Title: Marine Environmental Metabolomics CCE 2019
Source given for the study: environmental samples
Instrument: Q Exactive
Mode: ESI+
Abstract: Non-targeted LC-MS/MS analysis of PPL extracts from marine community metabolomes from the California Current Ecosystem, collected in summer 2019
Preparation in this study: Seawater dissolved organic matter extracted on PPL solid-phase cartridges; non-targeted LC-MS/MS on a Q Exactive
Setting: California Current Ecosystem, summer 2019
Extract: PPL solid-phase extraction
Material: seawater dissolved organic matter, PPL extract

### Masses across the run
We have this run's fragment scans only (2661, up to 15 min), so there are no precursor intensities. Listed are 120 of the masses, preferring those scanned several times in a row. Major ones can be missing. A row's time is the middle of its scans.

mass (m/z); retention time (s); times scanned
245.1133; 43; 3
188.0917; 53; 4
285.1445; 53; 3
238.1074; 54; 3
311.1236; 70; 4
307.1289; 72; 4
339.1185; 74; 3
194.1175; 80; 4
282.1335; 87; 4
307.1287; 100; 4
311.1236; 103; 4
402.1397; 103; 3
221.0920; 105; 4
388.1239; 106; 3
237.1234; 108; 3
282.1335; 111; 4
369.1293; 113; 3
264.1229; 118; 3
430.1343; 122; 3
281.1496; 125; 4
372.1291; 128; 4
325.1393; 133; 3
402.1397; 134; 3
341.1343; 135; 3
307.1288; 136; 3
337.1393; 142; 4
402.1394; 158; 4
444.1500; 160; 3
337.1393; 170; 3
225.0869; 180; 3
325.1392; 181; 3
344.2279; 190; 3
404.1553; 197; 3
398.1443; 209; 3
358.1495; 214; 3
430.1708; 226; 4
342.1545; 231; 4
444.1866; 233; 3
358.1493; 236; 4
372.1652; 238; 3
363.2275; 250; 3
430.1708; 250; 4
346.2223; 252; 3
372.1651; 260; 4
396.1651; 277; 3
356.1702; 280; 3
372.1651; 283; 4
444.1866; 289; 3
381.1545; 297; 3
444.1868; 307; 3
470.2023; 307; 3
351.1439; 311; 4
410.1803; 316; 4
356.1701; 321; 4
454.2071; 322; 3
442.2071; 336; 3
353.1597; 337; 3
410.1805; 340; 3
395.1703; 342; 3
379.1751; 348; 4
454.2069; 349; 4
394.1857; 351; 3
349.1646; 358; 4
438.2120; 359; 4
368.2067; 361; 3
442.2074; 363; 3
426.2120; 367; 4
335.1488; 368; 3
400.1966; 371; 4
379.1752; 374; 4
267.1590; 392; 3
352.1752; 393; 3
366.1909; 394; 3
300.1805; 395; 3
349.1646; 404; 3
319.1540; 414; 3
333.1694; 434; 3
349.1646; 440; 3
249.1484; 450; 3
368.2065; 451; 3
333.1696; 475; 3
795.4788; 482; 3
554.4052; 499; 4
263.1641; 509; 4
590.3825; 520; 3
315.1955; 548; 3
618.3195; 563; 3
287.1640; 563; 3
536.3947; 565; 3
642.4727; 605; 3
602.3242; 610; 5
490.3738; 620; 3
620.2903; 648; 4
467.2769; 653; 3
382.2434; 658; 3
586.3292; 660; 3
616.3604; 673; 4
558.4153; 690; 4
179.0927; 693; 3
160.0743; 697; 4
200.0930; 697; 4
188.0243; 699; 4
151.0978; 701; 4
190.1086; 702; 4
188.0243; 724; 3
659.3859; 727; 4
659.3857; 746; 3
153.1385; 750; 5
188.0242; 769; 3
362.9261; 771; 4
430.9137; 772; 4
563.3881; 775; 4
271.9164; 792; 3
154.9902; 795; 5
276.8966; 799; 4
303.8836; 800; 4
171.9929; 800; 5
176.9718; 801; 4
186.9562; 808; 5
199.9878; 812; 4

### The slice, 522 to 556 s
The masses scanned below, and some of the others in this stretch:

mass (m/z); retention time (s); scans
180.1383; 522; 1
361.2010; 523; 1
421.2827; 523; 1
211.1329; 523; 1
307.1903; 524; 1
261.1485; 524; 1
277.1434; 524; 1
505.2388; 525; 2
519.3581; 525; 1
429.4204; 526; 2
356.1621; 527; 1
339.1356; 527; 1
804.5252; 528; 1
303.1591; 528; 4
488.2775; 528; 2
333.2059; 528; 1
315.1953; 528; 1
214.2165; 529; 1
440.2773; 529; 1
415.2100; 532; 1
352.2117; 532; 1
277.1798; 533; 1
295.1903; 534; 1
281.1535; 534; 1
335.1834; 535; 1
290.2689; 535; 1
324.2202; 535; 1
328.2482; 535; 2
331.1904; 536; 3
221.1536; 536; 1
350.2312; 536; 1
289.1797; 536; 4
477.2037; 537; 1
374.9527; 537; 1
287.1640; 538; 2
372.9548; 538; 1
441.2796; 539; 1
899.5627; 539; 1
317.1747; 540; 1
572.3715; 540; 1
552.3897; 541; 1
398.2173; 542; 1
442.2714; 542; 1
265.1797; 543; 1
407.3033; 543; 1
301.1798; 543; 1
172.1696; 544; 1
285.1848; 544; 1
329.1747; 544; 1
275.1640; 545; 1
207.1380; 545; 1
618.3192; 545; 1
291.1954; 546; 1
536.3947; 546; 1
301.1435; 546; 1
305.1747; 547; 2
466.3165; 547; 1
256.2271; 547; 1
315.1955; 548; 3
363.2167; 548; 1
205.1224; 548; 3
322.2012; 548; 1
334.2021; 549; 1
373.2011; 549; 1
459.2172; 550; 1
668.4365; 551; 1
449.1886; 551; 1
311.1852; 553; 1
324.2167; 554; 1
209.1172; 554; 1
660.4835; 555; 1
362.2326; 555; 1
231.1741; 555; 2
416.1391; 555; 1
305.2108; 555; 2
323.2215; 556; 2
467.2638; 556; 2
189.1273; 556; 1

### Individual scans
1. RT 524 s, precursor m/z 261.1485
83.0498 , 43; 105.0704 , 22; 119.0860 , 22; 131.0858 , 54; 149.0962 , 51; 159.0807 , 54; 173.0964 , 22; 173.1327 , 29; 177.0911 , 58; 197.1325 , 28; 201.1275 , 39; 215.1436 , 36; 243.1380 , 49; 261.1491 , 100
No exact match. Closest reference: Dihydroartemisinin, CC1CCC2C(C)C(O)OC3OC4(C)CCC1C32OO4 ([M+H-2H2O]+ 249.1485), shifted by +12.0000 (+C). That gives C16H21O3+. The scaffold is a hypothesis.
Peak formulas, by exact mass: 83.0498 C5H7O+; 105.0704 C8H9+; 119.0860 C9H11+; 131.0858 C10H11+; 149.0962 C10H13O+; 159.0807 C11H11O+; 173.0964 C12H13O+ loss of C4H8O2; 173.1327 C13H17+ loss of C3H4O3; 197.1325 C15H17+ loss of CH2O2 + H2O; 201.1275 C14H17O+ loss of C2H4O2; 215.1436 C15H19O+ loss of CH2O2; 243.1380 C16H19O2+ loss of H2O; 261.1491 C16H21O3+ precursor

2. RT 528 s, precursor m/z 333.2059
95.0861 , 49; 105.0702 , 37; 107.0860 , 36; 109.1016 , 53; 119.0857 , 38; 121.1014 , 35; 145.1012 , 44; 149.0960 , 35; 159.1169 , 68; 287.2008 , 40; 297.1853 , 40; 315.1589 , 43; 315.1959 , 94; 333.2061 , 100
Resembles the [M+H-H2O]+ spectrum of 12,15-dihydroxy-7-methyl-8-oxabicyclo[11.3.0]hexadeca-2,10-dien-9-one (CC1CCCC=CC2CC(O)CC2C(O)C=CC(=O)O1, m/z 263.1642); the precursor differs by +C4H6O. Ion formula C20H29O4+. The formula is firmer than the structure.
Peak formulas, by exact mass: 95.0861 C7H11+; 105.0702 C8H9+; 107.0860 C8H11+; 109.1016 C8H13+; 119.0857 C9H11+; 149.0960 C10H13O+; 159.1169 C12H15+; 287.2008 C19H27O2+ loss of CH2O2; 297.1853 C20H25O2+ loss of 2 H2O; 315.1959 C20H27O3+ loss of H2O; 333.2061 C20H29O4+ precursor

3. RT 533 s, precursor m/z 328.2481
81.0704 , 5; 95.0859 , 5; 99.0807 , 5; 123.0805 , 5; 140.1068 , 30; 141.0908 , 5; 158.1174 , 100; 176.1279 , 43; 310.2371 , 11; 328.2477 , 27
[M+H]+ of C18H33NO4; probably CC(C)CC1NC(=O)CCCCCCCC(C)OC(=O)CC1O or a near isomer. Confidence 0.77.
Chance of each structure for C18H33NO4 [M+H]+: CC(C)CC1NC(=O)CCCCCCCC(C)OC(=O)CC1O (32%); other (68%)
Peak formulas, by exact mass: 81.0704 C6H9+; 95.0859 C7H11+; 99.0807 C6H11O+; 123.0805 C8H11O+; 140.1068 C8H14NO+; 141.0908 C8H13O2+; 158.1174 C8H16NO2+; 176.1279 C8H18NO3+; 328.2477 C18H34NO4+ precursor

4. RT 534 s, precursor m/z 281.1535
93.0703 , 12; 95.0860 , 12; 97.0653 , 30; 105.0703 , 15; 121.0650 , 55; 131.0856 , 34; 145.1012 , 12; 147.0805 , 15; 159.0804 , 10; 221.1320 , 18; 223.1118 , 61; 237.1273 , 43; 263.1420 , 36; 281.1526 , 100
Neutral losses: C2H4O2 to 221.1320. By mass alone: 147.0805 C10H11O+, 131.0856 C10H11+, 121.0650 C8H9O+, 105.0703 C8H9+, 97.0653 C6H9O+, 95.0860 C7H11+, 93.0703 C7H9+. Formula: undetermined. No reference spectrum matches.

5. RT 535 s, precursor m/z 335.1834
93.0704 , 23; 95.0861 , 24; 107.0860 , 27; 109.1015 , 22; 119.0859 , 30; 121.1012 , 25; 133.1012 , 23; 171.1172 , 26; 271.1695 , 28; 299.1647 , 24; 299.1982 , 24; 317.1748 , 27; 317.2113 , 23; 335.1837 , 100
Best ion formula, uncertain: C17H28NaO5+. This ion alone may not settle the call. Confidence 0.72.
Peak formulas, by exact mass: 93.0704 C7H9+; 95.0861 C7H11+; 107.0860 C8H11+; 109.1015 C8H13+; 119.0859 C9H11+; 171.1172 C13H15+; 335.1837 C17H28NaO5+ precursor

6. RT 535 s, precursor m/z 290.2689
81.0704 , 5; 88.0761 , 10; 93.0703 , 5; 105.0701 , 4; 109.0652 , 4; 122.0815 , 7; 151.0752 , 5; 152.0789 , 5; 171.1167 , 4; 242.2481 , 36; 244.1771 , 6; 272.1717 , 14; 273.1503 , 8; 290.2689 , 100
Best ion formula, uncertain: C16H36NO3+. Confidence 0.87.
Chance of each structure for C16H32O3 [M+NH4]+: 16-hydroxypalmitic acid, O=C(O)CCCCCCCCCCCCCCCO (10%); other (90%)
Peak formulas, by exact mass: 81.0704 C6H9+; 88.0761 C4H10NO+; 93.0703 C7H9+; 105.0701 C8H9+; 109.0652 C7H9O+; 122.0815 C4H12NO3+; 242.2481 C15H32NO+ loss of CH4O2; 290.2689 C16H36NO3+ precursor

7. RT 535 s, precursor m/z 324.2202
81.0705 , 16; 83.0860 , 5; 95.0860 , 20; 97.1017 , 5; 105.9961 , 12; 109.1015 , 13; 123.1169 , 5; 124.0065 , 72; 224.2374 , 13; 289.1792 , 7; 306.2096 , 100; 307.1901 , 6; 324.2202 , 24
Likely formula C15H33NO4S ([M+H]+, ion C15H34NO4S+). Confidence 0.97. Likely class: Organic sulfonic acids and derivatives.
Chance of each structure for C15H33NO4S [M+H]+: CCCCCCCCCCCCC(O)C(N)CS(=O)(=O)O (in silico) (13%); CC(C)CCCCCCCCCC(O)C(N)CS(=O)(=O)O (in silico) (3%); other (84%)
Peak formulas, by exact mass: 81.0705 C6H9+; 83.0860 C6H11+; 95.0860 C7H11+; 97.1017 C7H13+; 105.9961 C2H4NO2S+; 109.1015 C8H13+; 123.1169 C9H15+; 124.0065 C2H6NO3S+; 224.2374 C15H30N+; 324.2202 C15H34NO4S+ precursor

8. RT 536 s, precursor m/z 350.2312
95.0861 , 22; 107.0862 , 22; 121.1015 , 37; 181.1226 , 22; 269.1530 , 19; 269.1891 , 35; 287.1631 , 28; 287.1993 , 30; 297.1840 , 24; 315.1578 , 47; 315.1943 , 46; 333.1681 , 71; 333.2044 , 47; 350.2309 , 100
Comes out with scan 3, and together they fit one molecule, C18H33NO4, as [M+H]+ there and [M+Na]+ here. From this scan alone: Neutral losses: H2O + NH3 to 315.1943. By mass alone: 107.0862 C8H11+, 95.0861 C7H11+. Formula: undetermined. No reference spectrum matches.

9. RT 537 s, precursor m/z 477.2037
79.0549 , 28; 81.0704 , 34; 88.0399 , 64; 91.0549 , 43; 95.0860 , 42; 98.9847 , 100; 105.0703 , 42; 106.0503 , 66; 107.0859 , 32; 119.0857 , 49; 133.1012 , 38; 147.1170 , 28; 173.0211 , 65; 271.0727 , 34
By mass alone: 147.1170 C11H15+, 119.0857 C9H11+, 107.0859 C8H11+, 106.0503 C3H8NO3+, 105.0703 C8H9+, 95.0860 C7H11+, 91.0549 C7H7+, 88.0399 C3H6NO2+, 81.0704 C6H9+, 79.0549 C6H7+. Possible markers: 91.0549 (benzyl or tropylium). Formula: undetermined. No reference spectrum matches.

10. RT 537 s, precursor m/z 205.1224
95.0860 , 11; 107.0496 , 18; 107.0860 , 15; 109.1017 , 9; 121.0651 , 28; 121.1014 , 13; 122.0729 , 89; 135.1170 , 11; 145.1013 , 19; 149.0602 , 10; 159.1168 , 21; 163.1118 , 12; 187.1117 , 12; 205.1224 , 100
The ion is C13H17O2+. Confidence 1.00.
Peak formulas, by exact mass: 95.0860 C7H11+; 107.0496 C7H7O+ loss of C6H10O; 107.0860 C8H11+ loss of C5H6O2; 109.1017 C8H13+ loss of C5H4O2; 121.0651 C8H9O+ loss of C5H8O; 122.0729 C8H10O+•; 135.1170 C10H15+ loss of C3H2O2; 149.0602 C9H9O2+ loss of C4H8; 159.1168 C12H15+ loss of CH2O2; 163.1118 C11H15O+ loss of C2H2O; 187.1117 C13H15O+ loss of H2O; 205.1224 C13H17O2+ precursor

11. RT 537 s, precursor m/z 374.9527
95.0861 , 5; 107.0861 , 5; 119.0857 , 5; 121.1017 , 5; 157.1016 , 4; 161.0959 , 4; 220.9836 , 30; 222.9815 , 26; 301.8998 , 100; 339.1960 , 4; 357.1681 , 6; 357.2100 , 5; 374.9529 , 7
By mass alone: 119.0857 C9H11+, 107.0861 C8H11+. Formula: undetermined. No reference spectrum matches.

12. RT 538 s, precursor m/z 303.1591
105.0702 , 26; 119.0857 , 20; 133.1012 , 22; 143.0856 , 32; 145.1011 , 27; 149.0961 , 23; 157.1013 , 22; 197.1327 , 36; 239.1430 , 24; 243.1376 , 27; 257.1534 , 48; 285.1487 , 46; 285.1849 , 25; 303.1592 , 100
The ion is C18H23O4+. Confidence 1.00.
Peak formulas, by exact mass: 105.0702 C8H9+; 119.0857 C9H11+; 143.0856 C11H11+; 149.0961 C10H13O+; 157.1013 C12H13+; 197.1327 C15H17+; 239.1430 C17H19O+ loss of CH2O2 + H2O; 257.1534 C17H21O2+ loss of CH2O2; 285.1487 C18H21O3+ loss of H2O; 303.1592 C18H23O4+ precursor

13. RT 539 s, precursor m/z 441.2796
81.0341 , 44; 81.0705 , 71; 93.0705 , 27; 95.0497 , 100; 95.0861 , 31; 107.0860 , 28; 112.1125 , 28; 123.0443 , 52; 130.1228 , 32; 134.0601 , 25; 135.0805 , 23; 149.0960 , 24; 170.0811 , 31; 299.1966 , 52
By mass alone: 135.0805 C9H11O+, 134.0601 C8H8NO+, 130.1228 C7H16NO+, 123.0443 C7H7O2+, 112.1125 C7H14N+, 107.0860 C8H11+, 95.0861 C7H11+, 95.0497 C6H7O+, 93.0705 C7H9+, 81.0705 C6H9+, 81.0341 C5H5O+. Formula: undetermined. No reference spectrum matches.

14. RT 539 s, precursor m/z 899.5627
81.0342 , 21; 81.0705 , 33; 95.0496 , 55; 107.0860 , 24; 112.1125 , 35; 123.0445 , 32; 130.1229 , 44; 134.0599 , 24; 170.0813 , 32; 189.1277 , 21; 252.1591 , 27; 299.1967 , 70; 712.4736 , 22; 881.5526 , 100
Best ion formula, uncertain: C50H79N2O12+. Confidence 0.61.
Peak formulas, by exact mass: 81.0342 C5H5O+; 81.0705 C6H9+; 95.0496 C6H7O+; 107.0860 C8H11+; 112.1125 C7H14N+; 123.0445 C7H7O2+; 130.1229 C7H16NO+; 134.0599 C8H8NO+; 170.0813 C8H12NO3+; 189.1277 C13H17O+; 299.1967 C15H27N2O4+; 881.5526 C50H77N2O11+ loss of H2O

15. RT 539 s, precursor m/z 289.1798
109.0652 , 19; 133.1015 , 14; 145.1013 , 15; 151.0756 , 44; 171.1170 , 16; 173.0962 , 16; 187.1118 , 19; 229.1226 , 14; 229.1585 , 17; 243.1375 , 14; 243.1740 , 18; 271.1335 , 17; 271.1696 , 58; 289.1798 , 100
The ion is C18H25O3+. Confidence 1.00.
Peak formulas, by exact mass: 109.0652 C7H9O+; 151.0756 C9H11O2+; 171.1170 C13H15+; 173.0962 C12H13O+; 187.1118 C13H15O+; 229.1226 C15H17O2+ loss of C3H8O; 229.1585 C16H21O+ loss of C2H4O2; 271.1696 C18H23O2+ loss of H2O; 289.1798 C18H25O3+ precursor

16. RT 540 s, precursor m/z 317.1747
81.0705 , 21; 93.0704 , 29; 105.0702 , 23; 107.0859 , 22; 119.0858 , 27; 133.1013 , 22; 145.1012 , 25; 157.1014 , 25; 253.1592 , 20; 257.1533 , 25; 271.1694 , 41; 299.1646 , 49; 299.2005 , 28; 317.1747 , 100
The ion is C19H25O4+. Confidence 1.00.
Peak formulas, by exact mass: 81.0705 C6H9+; 93.0704 C7H9+; 105.0702 C8H9+; 107.0859 C8H11+; 119.0858 C9H11+; 157.1014 C12H13+; 253.1592 C18H21O+ loss of CH2O2 + H2O; 271.1694 C18H23O2+ loss of CH2O2; 299.1646 C19H23O3+ loss of H2O; 317.1747 C19H25O4+ precursor

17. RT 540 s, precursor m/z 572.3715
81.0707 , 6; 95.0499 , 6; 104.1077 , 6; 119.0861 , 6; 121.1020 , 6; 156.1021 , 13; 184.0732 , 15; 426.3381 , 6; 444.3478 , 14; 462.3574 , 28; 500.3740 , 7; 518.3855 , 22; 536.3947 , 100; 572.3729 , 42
By mass alone: 156.1021 C8H14NO2+, 119.0861 C9H11+, 104.1077 C5H14NO+. Formula: undetermined. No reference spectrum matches.

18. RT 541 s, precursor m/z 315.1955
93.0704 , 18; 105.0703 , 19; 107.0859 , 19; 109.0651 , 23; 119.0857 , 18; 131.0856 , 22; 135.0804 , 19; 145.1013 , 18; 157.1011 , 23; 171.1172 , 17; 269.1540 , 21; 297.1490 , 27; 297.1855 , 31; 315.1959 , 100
The ion is C20H27O3+. Confidence 1.00.
Chance of each structure: 4-Oxoretinoic acid, CC(C=CC1=C(C)C(=O)CCC1(C)C)=CC=CC(C)=CC(=O)O as [M+H]+ (12%); C=C1C(=O)OC2(C)CCC1CC1OC1(C)CCC=C(C)CCC2=O as [M+H-H2O]+ (3%); other (85%)
Peak formulas, by exact mass: 93.0704 C7H9+; 105.0703 C8H9+; 107.0859 C8H11+; 109.0651 C7H9O+; 119.0857 C9H11+; 131.0856 C10H11+; 135.0804 C9H11O+; 157.1011 C12H13+; 171.1172 C13H15+; 269.1540 C18H21O2+ loss of C2H6O; 297.1855 C20H25O2+ loss of H2O; 315.1959 C20H27O3+ precursor

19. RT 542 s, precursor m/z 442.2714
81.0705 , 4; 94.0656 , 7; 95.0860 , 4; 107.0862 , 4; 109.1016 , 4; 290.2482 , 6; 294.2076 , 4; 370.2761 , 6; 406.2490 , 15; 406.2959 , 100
Neutral losses: HCl to 406.2959. By mass alone: 94.0656 C6H8N+. Formula: undetermined. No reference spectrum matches.

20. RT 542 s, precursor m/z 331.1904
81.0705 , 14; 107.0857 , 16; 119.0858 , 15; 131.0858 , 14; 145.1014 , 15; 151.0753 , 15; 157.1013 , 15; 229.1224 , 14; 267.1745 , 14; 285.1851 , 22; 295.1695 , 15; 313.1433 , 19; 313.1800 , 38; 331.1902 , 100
The ion is C20H27O4+. Confidence 1.00.
Peak formulas, by exact mass: 81.0705 C6H9+; 107.0857 C8H11+; 119.0858 C9H11+; 131.0858 C10H11+; 151.0753 C9H11O2+; 157.1013 C12H13+; 229.1224 C15H17O2+; 267.1745 C19H23O+ loss of CH2O2 + H2O; 285.1851 C19H25O2+ loss of CH2O2; 295.1695 C20H23O2+ loss of 2 H2O; 313.1800 C20H25O3+ loss of H2O; 331.1902 C20H27O4+ precursor

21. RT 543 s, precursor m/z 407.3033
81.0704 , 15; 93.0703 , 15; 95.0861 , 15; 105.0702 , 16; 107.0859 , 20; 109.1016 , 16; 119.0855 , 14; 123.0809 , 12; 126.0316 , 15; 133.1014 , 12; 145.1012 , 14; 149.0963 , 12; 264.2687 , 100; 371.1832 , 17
Best ion formula, uncertain: C20H44N2O4P+. This ion alone may not settle the call. Confidence 0.54.
Peak formulas, by exact mass: 81.0704 C6H9+; 93.0703 C7H9+; 95.0861 C7H11+; 105.0702 C8H9+; 107.0859 C8H11+; 109.1016 C8H13+; 119.0855 C9H11+; 123.0809 C8H11O+; 126.0316 C2H9NO3P+; 149.0963 C10H13O+; 264.2687 C18H34N+

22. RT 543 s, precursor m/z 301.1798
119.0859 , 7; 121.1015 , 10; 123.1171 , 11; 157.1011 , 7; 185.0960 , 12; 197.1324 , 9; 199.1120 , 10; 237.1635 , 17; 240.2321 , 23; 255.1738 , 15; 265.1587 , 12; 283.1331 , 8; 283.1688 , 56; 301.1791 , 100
The ion is C19H25O3+. Confidence 1.00.
Peak formulas, by exact mass: 119.0859 C9H11+; 123.1171 C9H15+; 157.1011 C12H13+; 185.0960 C13H13O+; 197.1324 C15H17+; 199.1120 C14H15O+; 237.1635 C18H21+ loss of CH2O2 + H2O; 265.1587 C19H21O+ loss of 2 H2O; 301.1791 C19H25O3+ precursor

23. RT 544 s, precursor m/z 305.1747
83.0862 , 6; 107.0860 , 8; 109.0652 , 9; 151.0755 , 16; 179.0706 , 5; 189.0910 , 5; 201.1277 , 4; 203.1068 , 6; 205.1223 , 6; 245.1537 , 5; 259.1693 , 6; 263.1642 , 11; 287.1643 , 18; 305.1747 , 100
The ion is C18H25O4+. Confidence 1.00.
Peak formulas, by exact mass: 83.0862 C6H11+; 107.0860 C8H11+; 109.0652 C7H9O+; 151.0755 C9H11O2+; 179.0706 C10H11O3+; 189.0910 C12H13O2+; 201.1277 C14H17O+; 203.1068 C13H15O2+; 205.1223 C13H17O2+; 245.1537 C16H21O2+ loss of C2H4O2; 259.1693 C17H23O2+ loss of CH2O2; 263.1642 C16H23O3+ loss of C2H2O; 287.1643 C18H23O3+ loss of H2O; 305.1747 C18H25O4+ precursor

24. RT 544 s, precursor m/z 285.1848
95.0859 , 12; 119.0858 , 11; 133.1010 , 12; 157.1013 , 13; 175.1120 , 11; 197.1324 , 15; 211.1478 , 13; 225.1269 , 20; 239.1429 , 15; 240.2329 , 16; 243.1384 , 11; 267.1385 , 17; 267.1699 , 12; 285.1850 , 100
The ion is C19H25O2+. Confidence 1.00.
Peak formulas, by exact mass: 95.0859 C7H11+; 119.0858 C9H11+; 157.1013 C12H13+; 175.1120 C12H15O+; 197.1324 C15H17+ loss of C4H8O2; 211.1478 C16H19+ loss of C3H6O2; 239.1429 C17H19O+ loss of C2H6O; 243.1384 C16H19O2+ loss of C3H6; 285.1850 C19H25O2+ precursor

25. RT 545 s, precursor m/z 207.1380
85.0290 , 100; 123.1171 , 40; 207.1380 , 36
The ion is C13H19O2+. Confidence 1.00.
Peak formulas, by exact mass: 85.0290 C4H5O2+; 123.1171 C9H15+ loss of C4H4O2; 207.1380 C13H19O2+ precursor

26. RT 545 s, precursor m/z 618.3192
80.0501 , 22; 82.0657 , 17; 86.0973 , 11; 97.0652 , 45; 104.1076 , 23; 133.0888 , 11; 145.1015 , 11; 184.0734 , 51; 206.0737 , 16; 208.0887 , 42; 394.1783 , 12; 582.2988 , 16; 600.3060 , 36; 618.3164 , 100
Neutral losses: 2 H2O to 582.2988. Tentative formulas, best first: C33H49NO8P+ 0.76. Top candidate: [M+H]+ of C33H48NO8P. Assuming C33H49NO8P+: fragment formulas: 582.2988 C33H45NO6P+, 394.1783 C20H29NO5P+, 184.0734 C5H15NO4P+, 104.1076 C5H14NO+, 97.0652 C6H9O+, 86.0973 C5H12N+, 82.0657 C5H8N+, 80.0501 C5H6N+. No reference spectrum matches.

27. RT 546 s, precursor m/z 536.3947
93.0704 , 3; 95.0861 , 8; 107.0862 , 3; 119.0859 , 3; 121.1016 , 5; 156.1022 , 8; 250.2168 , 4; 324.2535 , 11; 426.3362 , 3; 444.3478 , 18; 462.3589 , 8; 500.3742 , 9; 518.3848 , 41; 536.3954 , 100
The ion is C31H54NO6+. Confidence 1.00.
Peak formulas, by exact mass: 93.0704 C7H9+; 95.0861 C7H11+; 107.0862 C8H11+; 119.0859 C9H11+; 156.1022 C8H14NO2+; 250.2168 C16H28NO+; 324.2535 C19H34NO3+; 444.3478 C28H46NO3+ loss of C3H8O3; 462.3589 C28H48NO4+ loss of C3H6O2; 500.3742 C31H50NO4+ loss of 2 H2O; 518.3848 C31H52NO5+ loss of H2O; 536.3954 C31H54NO6+ precursor

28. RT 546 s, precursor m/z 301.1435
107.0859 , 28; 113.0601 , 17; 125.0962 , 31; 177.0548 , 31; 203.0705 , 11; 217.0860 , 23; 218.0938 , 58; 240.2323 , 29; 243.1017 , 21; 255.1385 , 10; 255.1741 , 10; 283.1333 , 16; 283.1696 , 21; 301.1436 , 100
The ion is C18H21O4+. Confidence 0.99.
Peak formulas, by exact mass: 107.0859 C8H11+; 113.0601 C6H9O2+; 125.0962 C8H13O+; 177.0548 C10H9O3+; 203.0705 C12H11O3+ loss of C6H10O; 217.0860 C13H13O3+ loss of C5H8O; 218.0938 C13H14O3+•; 243.1017 C15H15O3+ loss of C3H6O; 255.1385 C17H19O2+ loss of CH2O2; 283.1333 C18H19O3+ loss of H2O; 301.1436 C18H21O4+ precursor

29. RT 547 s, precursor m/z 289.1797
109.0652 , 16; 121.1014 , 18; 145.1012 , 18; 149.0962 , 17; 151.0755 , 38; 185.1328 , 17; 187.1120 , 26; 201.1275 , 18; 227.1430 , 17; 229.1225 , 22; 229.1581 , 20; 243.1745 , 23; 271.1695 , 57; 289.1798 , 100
The ion is C18H25O3+. Confidence 1.00.
Peak formulas, by exact mass: 109.0652 C7H9O+; 149.0962 C10H13O+; 151.0755 C9H11O2+; 185.1328 C14H17+; 187.1120 C13H15O+; 201.1275 C14H17O+ loss of C4H8O2; 227.1430 C16H19O+ loss of C2H6O2; 229.1225 C15H17O2+ loss of C3H8O; 243.1745 C17H23O+ loss of CH2O2; 271.1695 C18H23O2+ loss of H2O; 289.1798 C18H25O3+ precursor

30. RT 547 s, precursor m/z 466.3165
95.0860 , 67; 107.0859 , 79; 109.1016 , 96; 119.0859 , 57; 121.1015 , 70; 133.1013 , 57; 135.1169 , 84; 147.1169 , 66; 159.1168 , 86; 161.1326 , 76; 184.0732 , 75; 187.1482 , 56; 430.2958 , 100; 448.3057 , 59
Neutral losses: 2 H2O to 430.2958. By mass alone: 161.1326 C12H17+, 147.1169 C11H15+, 135.1169 C10H15+, 119.0859 C9H11+, 109.1016 C8H13+, 107.0859 C8H11+, 95.0860 C7H11+. Formula: undetermined. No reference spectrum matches.

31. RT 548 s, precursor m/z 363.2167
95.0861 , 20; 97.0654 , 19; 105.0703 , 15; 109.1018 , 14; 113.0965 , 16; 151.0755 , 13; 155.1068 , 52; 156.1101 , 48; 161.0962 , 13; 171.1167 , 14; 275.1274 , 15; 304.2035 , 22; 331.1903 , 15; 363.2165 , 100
Likely formula C21H30O5 ([M+H]+, ion C21H31O5+). Confidence 0.77.
Peak formulas, by exact mass: 95.0861 C7H11+; 97.0654 C6H9O+; 105.0703 C8H9+; 109.1018 C8H13+; 113.0965 C7H13O+; 151.0755 C9H11O2+; 155.1068 C9H15O2+; 161.0962 C11H13O+; 171.1167 C13H15+; 304.2035 C19H28O3+•; 363.2165 C21H31O5+ precursor

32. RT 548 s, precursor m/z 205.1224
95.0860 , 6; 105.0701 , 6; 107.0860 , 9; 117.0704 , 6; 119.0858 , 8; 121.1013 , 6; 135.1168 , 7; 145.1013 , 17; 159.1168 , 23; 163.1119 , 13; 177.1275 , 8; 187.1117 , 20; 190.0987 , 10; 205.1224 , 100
The ion is C13H17O2+. Confidence 1.00.
Peak formulas, by exact mass: 95.0860 C7H11+; 105.0701 C8H9+; 107.0860 C8H11+ loss of C5H6O2; 117.0704 C9H9+ loss of C4H8O2; 119.0858 C9H11+ loss of C4H6O2; 135.1168 C10H15+ loss of C3H2O2; 159.1168 C12H15+ loss of CH2O2; 163.1119 C11H15O+ loss of C2H2O; 177.1275 C12H17O+ loss of CO; 187.1117 C13H15O+ loss of H2O; 190.0987 C12H14O2+•; 205.1224 C13H17O2+ precursor

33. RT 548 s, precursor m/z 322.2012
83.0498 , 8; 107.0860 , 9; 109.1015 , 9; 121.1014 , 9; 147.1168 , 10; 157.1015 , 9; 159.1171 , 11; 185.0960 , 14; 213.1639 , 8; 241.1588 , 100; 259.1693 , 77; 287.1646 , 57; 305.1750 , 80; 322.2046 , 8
Likely formula C18H24O4 ([M+NH4]+, ion C18H28NO4+). Confidence 0.98.
Chance of each structure for C18H24O4 [M+NH4]+: C=C1CCC(C2CC(=O)OC2=O)C(=O)CCC2C1CC2(C)C (12%); CC(C)=C1C(=O)OC2CCC3C(=C(C)C)C(=O)OC3CCC12 (4%); other (84%)
Peak formulas, by exact mass: 83.0498 C5H7O+; 107.0860 C8H11+; 109.1015 C8H13+; 147.1168 C11H15+; 157.1015 C12H13+; 159.1171 C12H15+; 213.1639 C16H21+; 241.1588 C17H21O+; 259.1693 C17H23O2+ loss of CH5NO2; 287.1646 C18H23O3+ loss of H2O + NH3; 305.1750 C18H25O4+ loss of NH3; 322.2046 C18H28NO4+ precursor

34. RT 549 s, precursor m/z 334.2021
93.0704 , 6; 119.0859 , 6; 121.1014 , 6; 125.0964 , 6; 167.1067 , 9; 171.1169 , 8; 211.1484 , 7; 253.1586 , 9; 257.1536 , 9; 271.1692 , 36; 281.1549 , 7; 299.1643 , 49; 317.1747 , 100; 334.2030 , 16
Likely formula C19H24O4 ([M+NH4]+, ion C19H28NO4+).

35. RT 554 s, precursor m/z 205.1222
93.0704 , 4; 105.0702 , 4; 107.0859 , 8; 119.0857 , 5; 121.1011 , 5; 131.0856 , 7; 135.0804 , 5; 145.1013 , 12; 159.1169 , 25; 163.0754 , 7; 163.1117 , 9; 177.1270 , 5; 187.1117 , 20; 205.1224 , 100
The ion is C13H17O2+. Confidence 1.00.
Peak formulas, by exact mass: 93.0704 C7H9+; 105.0702 C8H9+; 107.0859 C8H11+ loss of C5H6O2; 119.0857 C9H11+ loss of C4H6O2; 131.0856 C10H11+ loss of C3H6O2; 135.0804 C9H11O+ loss of C4H6O; 159.1169 C12H15+ loss of CH2O2; 163.0754 C10H11O2+ loss of C3H6; 163.1117 C11H15O+ loss of C2H2O; 177.1270 C12H17O+ loss of CO; 187.1117 C13H15O+ loss of H2O; 205.1224 C13H17O2+ precursor

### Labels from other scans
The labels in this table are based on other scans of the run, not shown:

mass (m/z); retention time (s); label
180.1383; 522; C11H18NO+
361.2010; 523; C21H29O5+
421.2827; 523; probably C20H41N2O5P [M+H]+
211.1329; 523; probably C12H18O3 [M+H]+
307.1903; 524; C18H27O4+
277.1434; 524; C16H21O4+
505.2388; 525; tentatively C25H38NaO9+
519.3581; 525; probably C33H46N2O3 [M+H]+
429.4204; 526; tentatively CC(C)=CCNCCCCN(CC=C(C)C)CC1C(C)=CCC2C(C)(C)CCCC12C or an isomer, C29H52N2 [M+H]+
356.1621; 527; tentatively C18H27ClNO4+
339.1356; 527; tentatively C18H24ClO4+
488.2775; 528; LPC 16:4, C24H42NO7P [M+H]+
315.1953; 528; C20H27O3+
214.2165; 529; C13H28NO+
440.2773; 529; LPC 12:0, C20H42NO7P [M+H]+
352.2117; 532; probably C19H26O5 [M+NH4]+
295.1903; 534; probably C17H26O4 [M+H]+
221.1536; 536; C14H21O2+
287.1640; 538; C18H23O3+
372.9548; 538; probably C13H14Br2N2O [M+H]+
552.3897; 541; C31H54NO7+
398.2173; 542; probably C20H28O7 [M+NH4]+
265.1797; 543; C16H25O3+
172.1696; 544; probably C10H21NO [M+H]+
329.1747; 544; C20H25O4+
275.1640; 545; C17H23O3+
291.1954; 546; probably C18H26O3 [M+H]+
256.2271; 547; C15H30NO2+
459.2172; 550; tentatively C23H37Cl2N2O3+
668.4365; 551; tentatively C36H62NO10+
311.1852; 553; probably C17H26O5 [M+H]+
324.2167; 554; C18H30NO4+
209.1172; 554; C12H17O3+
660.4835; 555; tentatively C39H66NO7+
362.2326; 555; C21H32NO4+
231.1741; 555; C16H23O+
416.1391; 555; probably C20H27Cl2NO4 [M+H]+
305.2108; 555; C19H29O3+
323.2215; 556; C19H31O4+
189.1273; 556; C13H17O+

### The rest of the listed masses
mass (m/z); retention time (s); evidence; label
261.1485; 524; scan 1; C16H21O3+
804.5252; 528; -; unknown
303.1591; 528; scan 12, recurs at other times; C18H23O4+ (perhaps background, or a peak's tail)
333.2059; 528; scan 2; C20H29O4+
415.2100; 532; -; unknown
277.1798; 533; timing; probably [M+H-H2O]+ of the molecule that gives 295.1903 (C17H26O4)
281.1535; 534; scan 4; unknown
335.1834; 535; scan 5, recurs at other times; tentatively C17H28NaO5+ (perhaps background, or a peak's tail)
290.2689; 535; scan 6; tentatively C16H36NO3+
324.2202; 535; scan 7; probably C15H33NO4S [M+H]+
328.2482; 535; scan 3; likely CC(C)CC1NC(=O)CCCCCCCC(C)OC(=O)CC1O or an isomer, C18H33NO4 [M+H]+
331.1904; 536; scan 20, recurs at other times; C20H27O4+ (perhaps background, or a peak's tail)
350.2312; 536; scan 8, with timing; probably [M+Na]+ of the molecule that gives 328.2482 (likely CC(C)CC1NC(=O)CCCCCCCC(C)OC(=O)CC1O or an isomer)
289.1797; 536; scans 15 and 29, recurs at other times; C18H25O3+ (perhaps background, or a peak's tail)
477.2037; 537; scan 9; unknown
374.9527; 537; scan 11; unknown
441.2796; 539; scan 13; unknown
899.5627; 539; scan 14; tentatively C50H79N2O12+
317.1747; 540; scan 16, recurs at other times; C19H25O4+ (perhaps background, or a peak's tail)
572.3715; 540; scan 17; unknown
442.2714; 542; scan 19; unknown
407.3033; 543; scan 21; tentatively C20H44N2O4P+
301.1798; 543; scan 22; C19H25O3+
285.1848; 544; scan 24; C19H25O2+
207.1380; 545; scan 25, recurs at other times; C13H19O2+ (perhaps background, or a peak's tail)
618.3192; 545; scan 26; unknown
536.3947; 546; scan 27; C31H54NO6+
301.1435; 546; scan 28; C18H21O4+
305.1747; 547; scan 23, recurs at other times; C18H25O4+ (perhaps background, or a peak's tail)
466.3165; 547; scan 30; unknown
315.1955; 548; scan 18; C20H27O3+
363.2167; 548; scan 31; probably C21H30O5 [M+H]+
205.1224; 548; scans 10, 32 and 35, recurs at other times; C13H17O2+ (perhaps background, or a peak's tail)
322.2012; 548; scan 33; probably C18H24O4 [M+NH4]+
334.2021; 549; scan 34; probably C19H24O4 [M+NH4]+
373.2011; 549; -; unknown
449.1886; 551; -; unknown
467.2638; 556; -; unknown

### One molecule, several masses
- At 534 s, 2 masses probably come from one molecule, C17H26O4: 295.1903 [M+H]+ and 277.1798 [M+H-H2O]+.
- At 535 s, 2 masses probably come from one molecule, likely CC(C)CC1NC(=O)CCCCCCCC(C)OC(=O)CC1O or an isomer (C18H33NO4): 328.2482 [M+H]+ and 350.2312 [M+Na]+.